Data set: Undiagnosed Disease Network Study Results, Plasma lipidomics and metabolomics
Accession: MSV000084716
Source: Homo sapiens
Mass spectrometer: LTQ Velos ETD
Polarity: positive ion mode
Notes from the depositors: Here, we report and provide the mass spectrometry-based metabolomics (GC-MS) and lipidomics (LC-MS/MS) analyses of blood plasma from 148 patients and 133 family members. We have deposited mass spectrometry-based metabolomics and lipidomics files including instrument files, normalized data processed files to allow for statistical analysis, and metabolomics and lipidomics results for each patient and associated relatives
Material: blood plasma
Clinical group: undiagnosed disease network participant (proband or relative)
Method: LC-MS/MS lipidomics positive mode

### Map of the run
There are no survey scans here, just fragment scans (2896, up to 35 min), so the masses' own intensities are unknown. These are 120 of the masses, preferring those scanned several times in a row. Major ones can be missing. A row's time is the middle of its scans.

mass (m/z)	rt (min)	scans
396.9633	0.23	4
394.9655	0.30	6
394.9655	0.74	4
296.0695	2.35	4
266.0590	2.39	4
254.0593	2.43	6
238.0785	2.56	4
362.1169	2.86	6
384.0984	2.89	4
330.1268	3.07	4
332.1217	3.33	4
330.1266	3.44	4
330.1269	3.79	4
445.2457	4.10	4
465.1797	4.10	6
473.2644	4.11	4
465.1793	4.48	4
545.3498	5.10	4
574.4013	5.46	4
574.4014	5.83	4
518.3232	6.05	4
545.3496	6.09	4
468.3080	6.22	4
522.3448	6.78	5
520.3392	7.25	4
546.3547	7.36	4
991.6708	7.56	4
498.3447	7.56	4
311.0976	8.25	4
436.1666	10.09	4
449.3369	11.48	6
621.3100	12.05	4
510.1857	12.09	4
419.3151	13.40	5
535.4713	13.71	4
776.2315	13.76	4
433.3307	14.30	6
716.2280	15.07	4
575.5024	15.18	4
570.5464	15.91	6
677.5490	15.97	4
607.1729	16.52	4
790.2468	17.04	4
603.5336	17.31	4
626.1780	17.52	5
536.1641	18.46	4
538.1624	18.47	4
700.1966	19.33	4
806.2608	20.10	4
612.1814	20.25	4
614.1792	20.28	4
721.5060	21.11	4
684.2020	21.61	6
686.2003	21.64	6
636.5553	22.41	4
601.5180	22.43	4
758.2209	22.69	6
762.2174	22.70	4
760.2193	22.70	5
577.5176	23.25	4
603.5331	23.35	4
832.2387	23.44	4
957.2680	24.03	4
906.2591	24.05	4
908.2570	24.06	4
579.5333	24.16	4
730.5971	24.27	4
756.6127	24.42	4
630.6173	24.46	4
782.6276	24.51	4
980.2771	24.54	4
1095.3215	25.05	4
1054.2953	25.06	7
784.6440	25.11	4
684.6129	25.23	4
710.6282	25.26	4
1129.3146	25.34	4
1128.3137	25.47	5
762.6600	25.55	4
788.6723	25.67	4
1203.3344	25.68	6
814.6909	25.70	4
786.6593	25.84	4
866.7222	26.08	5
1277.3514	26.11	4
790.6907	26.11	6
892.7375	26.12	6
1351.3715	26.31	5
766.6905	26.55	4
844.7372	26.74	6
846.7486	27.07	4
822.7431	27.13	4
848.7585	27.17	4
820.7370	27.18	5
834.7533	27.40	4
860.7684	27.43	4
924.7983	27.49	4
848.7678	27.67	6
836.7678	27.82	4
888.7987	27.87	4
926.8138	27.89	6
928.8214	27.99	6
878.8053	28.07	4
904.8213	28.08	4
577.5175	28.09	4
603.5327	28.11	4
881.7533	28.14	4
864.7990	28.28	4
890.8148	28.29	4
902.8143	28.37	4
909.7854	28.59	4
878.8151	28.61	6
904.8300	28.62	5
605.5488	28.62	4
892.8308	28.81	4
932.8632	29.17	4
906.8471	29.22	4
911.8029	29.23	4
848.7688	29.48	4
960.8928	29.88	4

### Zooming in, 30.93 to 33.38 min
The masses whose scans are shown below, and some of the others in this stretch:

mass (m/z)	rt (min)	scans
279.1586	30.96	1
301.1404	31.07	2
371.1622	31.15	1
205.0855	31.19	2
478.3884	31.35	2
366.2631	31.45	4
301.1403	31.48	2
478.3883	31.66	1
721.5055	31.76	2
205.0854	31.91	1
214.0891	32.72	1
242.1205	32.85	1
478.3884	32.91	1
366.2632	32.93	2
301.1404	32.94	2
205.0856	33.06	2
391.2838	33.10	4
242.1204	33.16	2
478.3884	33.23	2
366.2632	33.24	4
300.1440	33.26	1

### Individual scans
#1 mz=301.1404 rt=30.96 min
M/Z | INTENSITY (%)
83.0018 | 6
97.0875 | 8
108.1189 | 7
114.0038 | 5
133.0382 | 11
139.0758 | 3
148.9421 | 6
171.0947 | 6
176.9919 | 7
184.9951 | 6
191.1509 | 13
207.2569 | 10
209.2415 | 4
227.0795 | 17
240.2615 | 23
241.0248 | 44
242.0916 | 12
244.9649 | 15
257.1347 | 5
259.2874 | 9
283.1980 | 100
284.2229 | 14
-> Ion formula probably C16H22NaO4+. A better scan would help confirm this. Some main peaks are unassigned, so the spectrum may be mixed.

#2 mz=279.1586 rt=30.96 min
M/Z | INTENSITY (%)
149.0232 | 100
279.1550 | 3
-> Likely formula C16H22O4 ([M+H]+, ion C16H23O4+). Class: Benzene and substituted derivatives.
Fragment ions: 149.0232: C8H5O3+
Ranked candidates for C16H22O4 [M+H]+: Diisobutyl phthalate, CC(C)COC(=O)c1ccccc1C(=O)OCC(C)C (0.24); Dibutyl phthalate, CCCCOC(=O)c1ccccc1C(=O)OCCCC (0.06); Octyl hydrogen phthalate, CCCCCCCCOC(=O)c1ccccc1C(=O)O (0.06); other (0.64)

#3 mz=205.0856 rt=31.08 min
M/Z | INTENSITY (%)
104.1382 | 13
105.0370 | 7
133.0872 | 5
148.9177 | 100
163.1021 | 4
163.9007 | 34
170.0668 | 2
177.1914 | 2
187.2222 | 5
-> Ion formula probably C12H13O3+. A better scan would help confirm this. Some main peaks are unassigned, so the spectrum may be mixed.

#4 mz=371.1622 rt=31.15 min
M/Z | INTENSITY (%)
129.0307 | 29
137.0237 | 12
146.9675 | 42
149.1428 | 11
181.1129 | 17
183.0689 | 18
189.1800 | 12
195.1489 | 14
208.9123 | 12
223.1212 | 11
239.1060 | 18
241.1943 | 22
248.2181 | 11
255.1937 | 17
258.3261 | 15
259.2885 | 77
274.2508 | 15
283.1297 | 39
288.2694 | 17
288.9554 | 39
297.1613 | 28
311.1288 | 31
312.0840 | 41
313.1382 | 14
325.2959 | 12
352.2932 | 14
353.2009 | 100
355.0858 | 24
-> Losses from the precursor: C2H2O3 to 297.1613.

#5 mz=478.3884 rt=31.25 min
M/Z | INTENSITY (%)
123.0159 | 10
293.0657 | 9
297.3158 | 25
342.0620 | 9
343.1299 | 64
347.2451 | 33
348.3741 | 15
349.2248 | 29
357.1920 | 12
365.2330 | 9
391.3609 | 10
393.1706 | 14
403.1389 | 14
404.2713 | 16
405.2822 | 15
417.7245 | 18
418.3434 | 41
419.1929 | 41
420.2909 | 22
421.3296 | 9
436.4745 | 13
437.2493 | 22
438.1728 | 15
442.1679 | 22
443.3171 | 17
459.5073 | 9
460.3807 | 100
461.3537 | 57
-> Ion formula probably C29H52NO4+.

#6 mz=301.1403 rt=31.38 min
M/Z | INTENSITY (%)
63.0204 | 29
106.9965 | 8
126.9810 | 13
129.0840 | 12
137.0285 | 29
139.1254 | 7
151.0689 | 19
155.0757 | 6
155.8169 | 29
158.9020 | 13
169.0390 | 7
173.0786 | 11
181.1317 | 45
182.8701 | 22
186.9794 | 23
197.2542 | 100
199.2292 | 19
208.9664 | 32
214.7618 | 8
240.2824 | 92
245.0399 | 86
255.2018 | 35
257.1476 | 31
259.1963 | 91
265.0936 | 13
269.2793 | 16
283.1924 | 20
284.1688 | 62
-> Ion formula probably C16H22NaO4+. A better scan would help confirm this.

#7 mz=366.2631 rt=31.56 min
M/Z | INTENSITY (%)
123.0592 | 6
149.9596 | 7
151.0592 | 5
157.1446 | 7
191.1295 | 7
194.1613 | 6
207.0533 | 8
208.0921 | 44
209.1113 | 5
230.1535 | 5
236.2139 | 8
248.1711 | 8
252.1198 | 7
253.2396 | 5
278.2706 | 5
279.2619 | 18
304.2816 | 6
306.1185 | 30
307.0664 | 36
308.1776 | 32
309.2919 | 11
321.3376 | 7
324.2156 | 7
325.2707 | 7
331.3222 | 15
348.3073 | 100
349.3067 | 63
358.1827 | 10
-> Ion formula probably C21H36NO4+. Some main peaks are unassigned, so the spectrum may be mixed.

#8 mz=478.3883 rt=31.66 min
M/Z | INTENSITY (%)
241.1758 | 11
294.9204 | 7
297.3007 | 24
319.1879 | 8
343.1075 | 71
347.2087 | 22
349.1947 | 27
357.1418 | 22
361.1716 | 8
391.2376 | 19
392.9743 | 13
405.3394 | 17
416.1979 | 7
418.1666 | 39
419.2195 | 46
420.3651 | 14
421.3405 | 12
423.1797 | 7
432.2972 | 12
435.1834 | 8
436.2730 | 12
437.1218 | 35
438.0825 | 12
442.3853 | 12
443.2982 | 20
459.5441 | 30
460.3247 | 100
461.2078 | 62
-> Ion formula probably C29H52NO4+. A better scan would help confirm this. Some main peaks are unassigned, so the spectrum may be mixed.

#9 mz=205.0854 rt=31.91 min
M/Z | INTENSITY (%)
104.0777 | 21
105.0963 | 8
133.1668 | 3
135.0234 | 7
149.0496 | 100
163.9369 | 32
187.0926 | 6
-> Ion formula probably C12H13O3+. A better scan would help confirm this. Some main peaks are unassigned, so the spectrum may be mixed.

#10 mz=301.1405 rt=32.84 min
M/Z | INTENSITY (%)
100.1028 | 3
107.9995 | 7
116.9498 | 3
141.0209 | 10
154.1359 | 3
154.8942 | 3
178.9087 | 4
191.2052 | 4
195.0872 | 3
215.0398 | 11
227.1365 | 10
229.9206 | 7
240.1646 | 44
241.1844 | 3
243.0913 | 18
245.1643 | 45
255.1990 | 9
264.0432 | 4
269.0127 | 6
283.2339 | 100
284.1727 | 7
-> Ion formula probably C16H22NaO4+. A better scan would help confirm this. Some main peaks are unassigned, so the spectrum may be mixed.

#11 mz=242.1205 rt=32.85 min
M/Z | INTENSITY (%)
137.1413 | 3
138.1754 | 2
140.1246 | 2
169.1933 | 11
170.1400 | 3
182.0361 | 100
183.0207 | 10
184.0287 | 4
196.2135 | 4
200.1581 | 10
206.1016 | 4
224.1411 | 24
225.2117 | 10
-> Ion formula probably C12H20NO2S+. A better scan would help confirm this. Some main peaks are unassigned, so the spectrum may be mixed.

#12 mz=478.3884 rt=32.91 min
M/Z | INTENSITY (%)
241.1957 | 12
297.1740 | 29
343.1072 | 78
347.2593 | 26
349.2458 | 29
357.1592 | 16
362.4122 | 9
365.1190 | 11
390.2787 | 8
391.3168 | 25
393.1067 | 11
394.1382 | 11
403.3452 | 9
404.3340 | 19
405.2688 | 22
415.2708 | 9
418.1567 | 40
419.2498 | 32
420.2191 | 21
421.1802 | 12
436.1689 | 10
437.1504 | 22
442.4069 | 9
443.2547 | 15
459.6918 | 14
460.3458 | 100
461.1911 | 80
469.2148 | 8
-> Ion formula probably C29H52NO4+. Some main peaks are unassigned, so the spectrum may be mixed.

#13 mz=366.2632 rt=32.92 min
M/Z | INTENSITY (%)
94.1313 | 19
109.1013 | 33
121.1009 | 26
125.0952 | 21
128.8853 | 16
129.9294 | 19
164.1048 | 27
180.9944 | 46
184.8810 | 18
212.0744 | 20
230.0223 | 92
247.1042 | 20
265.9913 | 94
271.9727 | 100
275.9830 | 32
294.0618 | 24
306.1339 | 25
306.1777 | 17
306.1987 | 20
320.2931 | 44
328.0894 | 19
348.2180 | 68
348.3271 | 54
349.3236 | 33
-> Ion formula probably C21H36NO4+. A better scan would help confirm this.

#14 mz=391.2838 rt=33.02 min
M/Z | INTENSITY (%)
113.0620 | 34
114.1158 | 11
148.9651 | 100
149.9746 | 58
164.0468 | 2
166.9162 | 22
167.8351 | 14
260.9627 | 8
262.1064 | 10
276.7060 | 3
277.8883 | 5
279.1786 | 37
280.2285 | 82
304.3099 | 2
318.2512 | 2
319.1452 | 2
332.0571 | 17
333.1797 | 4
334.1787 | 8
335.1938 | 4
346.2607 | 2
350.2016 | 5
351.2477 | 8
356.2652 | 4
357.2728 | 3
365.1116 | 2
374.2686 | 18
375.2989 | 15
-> Composition C24H39O4+; not identified further. A better scan would help confirm this. Some main peaks are unassigned, so the spectrum may be mixed.

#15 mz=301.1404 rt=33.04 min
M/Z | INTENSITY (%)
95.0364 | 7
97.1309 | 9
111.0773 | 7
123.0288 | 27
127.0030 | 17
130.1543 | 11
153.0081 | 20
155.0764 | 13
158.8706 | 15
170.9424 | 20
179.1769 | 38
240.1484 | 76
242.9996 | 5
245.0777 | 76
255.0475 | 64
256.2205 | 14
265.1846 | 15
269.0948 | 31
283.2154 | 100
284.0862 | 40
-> Ion formula probably C16H22NaO4+. A better scan would help confirm this.

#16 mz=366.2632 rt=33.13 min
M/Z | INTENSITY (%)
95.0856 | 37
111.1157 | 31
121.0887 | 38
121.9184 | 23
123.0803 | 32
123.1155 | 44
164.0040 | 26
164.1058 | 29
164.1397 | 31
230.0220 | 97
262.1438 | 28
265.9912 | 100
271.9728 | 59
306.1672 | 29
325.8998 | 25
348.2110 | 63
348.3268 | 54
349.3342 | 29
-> Ion formula probably C21H36NO4+. A better scan would help confirm this.

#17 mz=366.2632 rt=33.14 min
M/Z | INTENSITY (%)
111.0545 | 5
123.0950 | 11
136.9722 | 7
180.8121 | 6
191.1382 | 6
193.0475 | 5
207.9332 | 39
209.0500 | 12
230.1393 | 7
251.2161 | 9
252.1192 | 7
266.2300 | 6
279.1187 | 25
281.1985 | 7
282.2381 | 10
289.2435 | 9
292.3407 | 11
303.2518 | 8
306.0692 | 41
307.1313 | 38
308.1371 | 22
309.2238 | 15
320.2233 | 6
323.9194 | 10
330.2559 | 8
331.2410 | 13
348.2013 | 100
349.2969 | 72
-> Ion formula probably C21H36NO4+. Some main peaks are unassigned, so the spectrum may be mixed.

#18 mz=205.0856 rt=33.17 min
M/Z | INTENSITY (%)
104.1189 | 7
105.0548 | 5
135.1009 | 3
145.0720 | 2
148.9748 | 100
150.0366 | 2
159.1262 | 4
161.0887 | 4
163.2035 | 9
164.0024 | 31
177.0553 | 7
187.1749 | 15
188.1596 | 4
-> Ion formula probably C12H13O3+. A better scan would help confirm this. Some main peaks are unassigned, so the spectrum may be mixed.

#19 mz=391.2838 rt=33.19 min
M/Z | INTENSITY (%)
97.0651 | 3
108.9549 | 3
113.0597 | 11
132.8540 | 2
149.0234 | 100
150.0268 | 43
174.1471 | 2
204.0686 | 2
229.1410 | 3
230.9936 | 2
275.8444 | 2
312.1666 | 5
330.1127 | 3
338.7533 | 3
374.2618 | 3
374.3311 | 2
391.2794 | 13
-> Likely formula C24H38O4 ([M+H]+, ion C24H39O4+). Class: Benzene and substituted derivatives.
Fragment ions: 113.0597: C6H9O2+; 149.0234: C8H5O3+
Ranked candidates for C24H38O4 [M+H]+: Dioctyl Phthalate, CCCCCCCCOC(=O)c1ccccc1C(=O)OCCCCCCCC (0.08); Diisooctyl phthalate, CC(C)CCCCCOC(=O)c1ccccc1C(=O)OCCCCCC(C)C (0.07); Di-n-2-propylpentylphthalate, CCCC(CCC)COC(=O)c1ccccc1C(=O)OCC(CCC)CCC (0.06); CC(C)CCCCCCOC(=O)c1ccccc1C(=O)OCCCCC(C)C (in silico) (0.03); other (0.76)

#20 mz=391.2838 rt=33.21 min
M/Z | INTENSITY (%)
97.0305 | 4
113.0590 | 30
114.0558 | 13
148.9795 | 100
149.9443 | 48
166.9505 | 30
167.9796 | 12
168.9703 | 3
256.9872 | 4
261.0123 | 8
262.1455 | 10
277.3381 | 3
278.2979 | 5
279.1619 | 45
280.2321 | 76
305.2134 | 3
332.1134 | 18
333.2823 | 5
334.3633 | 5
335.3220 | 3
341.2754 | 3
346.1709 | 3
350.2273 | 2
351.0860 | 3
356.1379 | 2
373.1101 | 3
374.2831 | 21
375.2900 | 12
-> Ion formula probably C24H39O4+. A better scan would help confirm this. Some main peaks are unassigned, so the spectrum may be mixed.

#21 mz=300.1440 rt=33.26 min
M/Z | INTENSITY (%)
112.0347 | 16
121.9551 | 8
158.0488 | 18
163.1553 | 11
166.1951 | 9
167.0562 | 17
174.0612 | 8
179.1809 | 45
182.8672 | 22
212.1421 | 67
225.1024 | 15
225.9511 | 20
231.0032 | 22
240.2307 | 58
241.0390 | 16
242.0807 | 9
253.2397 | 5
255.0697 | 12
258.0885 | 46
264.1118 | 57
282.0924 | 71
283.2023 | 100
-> Low-mass fragments fit 167.0562 C6H7N4O2+, 163.1553 C6H19N4O+.

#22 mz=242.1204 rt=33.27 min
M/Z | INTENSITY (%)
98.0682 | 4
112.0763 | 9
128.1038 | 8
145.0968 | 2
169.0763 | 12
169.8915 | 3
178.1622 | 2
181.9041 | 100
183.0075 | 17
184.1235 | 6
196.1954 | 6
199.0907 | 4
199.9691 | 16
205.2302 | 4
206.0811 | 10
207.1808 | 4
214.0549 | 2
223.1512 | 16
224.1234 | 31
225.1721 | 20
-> Ion formula probably C12H20NO2S+. A better scan would help confirm this. Some main peaks are unassigned, so the spectrum may be mixed.

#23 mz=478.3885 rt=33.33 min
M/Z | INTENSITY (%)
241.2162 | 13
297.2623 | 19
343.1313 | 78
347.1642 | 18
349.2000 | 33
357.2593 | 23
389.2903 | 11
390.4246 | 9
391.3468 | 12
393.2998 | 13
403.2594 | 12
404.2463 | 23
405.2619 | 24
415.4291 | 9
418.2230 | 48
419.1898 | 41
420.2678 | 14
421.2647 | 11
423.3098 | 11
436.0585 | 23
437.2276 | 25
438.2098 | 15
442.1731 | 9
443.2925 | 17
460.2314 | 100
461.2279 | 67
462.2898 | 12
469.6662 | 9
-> Ion formula probably C29H52NO4+. Some main peaks are unassigned, so the spectrum may be mixed.

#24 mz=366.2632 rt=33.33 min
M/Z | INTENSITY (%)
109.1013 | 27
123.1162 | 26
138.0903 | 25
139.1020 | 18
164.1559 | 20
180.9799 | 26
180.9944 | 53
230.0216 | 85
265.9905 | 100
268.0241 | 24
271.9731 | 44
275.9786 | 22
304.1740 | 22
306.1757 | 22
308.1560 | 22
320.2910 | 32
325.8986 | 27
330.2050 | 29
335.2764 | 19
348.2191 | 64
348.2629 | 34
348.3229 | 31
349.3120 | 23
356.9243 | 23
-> Ion formula probably C21H36NO4+. A better scan would help confirm this.

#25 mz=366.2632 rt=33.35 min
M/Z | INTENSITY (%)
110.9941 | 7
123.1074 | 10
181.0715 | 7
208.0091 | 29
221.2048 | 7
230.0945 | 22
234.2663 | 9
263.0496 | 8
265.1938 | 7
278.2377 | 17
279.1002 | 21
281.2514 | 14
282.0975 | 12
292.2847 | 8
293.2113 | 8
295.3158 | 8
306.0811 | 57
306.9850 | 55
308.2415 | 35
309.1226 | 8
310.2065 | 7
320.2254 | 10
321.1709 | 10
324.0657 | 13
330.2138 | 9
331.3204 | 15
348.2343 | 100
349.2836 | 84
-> Ion formula probably C21H36NO4+. Some main peaks are unassigned, so the spectrum may be mixed.

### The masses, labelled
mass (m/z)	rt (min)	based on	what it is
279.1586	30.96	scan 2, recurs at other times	probably C16H22O4 [M+H]+ (perhaps background, or a peak's tail)
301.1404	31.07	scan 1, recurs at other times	tentatively C16H22NaO4+ (the spectrum may be mixed) (perhaps background, or a peak's tail)
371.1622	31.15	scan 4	unknown
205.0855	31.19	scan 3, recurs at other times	tentatively C12H13O3+ (the spectrum may be mixed) (perhaps background, or a peak's tail)
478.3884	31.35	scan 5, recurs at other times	tentatively C29H52NO4+ (perhaps background, or a peak's tail)
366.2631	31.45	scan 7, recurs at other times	tentatively C21H36NO4+ (the spectrum may be mixed) (perhaps background, or a peak's tail)
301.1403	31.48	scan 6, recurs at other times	tentatively C16H22NaO4+ (perhaps background, or a peak's tail)
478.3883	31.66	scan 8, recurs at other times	tentatively C29H52NO4+ (the spectrum may be mixed) (perhaps background, or a peak's tail)
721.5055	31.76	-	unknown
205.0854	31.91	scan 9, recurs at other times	tentatively C12H13O3+ (the spectrum may be mixed) (perhaps background, or a peak's tail)
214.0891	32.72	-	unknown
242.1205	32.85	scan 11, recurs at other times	tentatively C12H20NO2S+ (the spectrum may be mixed) (perhaps background, or a peak's tail)
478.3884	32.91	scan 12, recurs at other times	tentatively C29H52NO4+ (the spectrum may be mixed) (perhaps background, or a peak's tail)
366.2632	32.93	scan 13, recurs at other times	tentatively C21H36NO4+ (perhaps background, or a peak's tail)
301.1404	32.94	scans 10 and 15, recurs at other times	tentatively C16H22NaO4+ (the spectrum may be mixed) (perhaps background, or a peak's tail)
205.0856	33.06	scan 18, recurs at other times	tentatively C12H13O3+ (the spectrum may be mixed) (perhaps background, or a peak's tail)
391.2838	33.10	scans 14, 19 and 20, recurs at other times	probably C24H38O4 [M+H]+ (perhaps background, or a peak's tail)
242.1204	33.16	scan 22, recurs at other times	tentatively C12H20NO2S+ (the spectrum may be mixed) (perhaps background, or a peak's tail)
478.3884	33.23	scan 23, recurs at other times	tentatively C29H52NO4+ (the spectrum may be mixed) (perhaps background, or a peak's tail)
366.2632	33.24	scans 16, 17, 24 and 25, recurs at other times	tentatively C21H36NO4+ (perhaps background, or a peak's tail)
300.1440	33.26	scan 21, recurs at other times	unknown (perhaps background, or a peak's tail)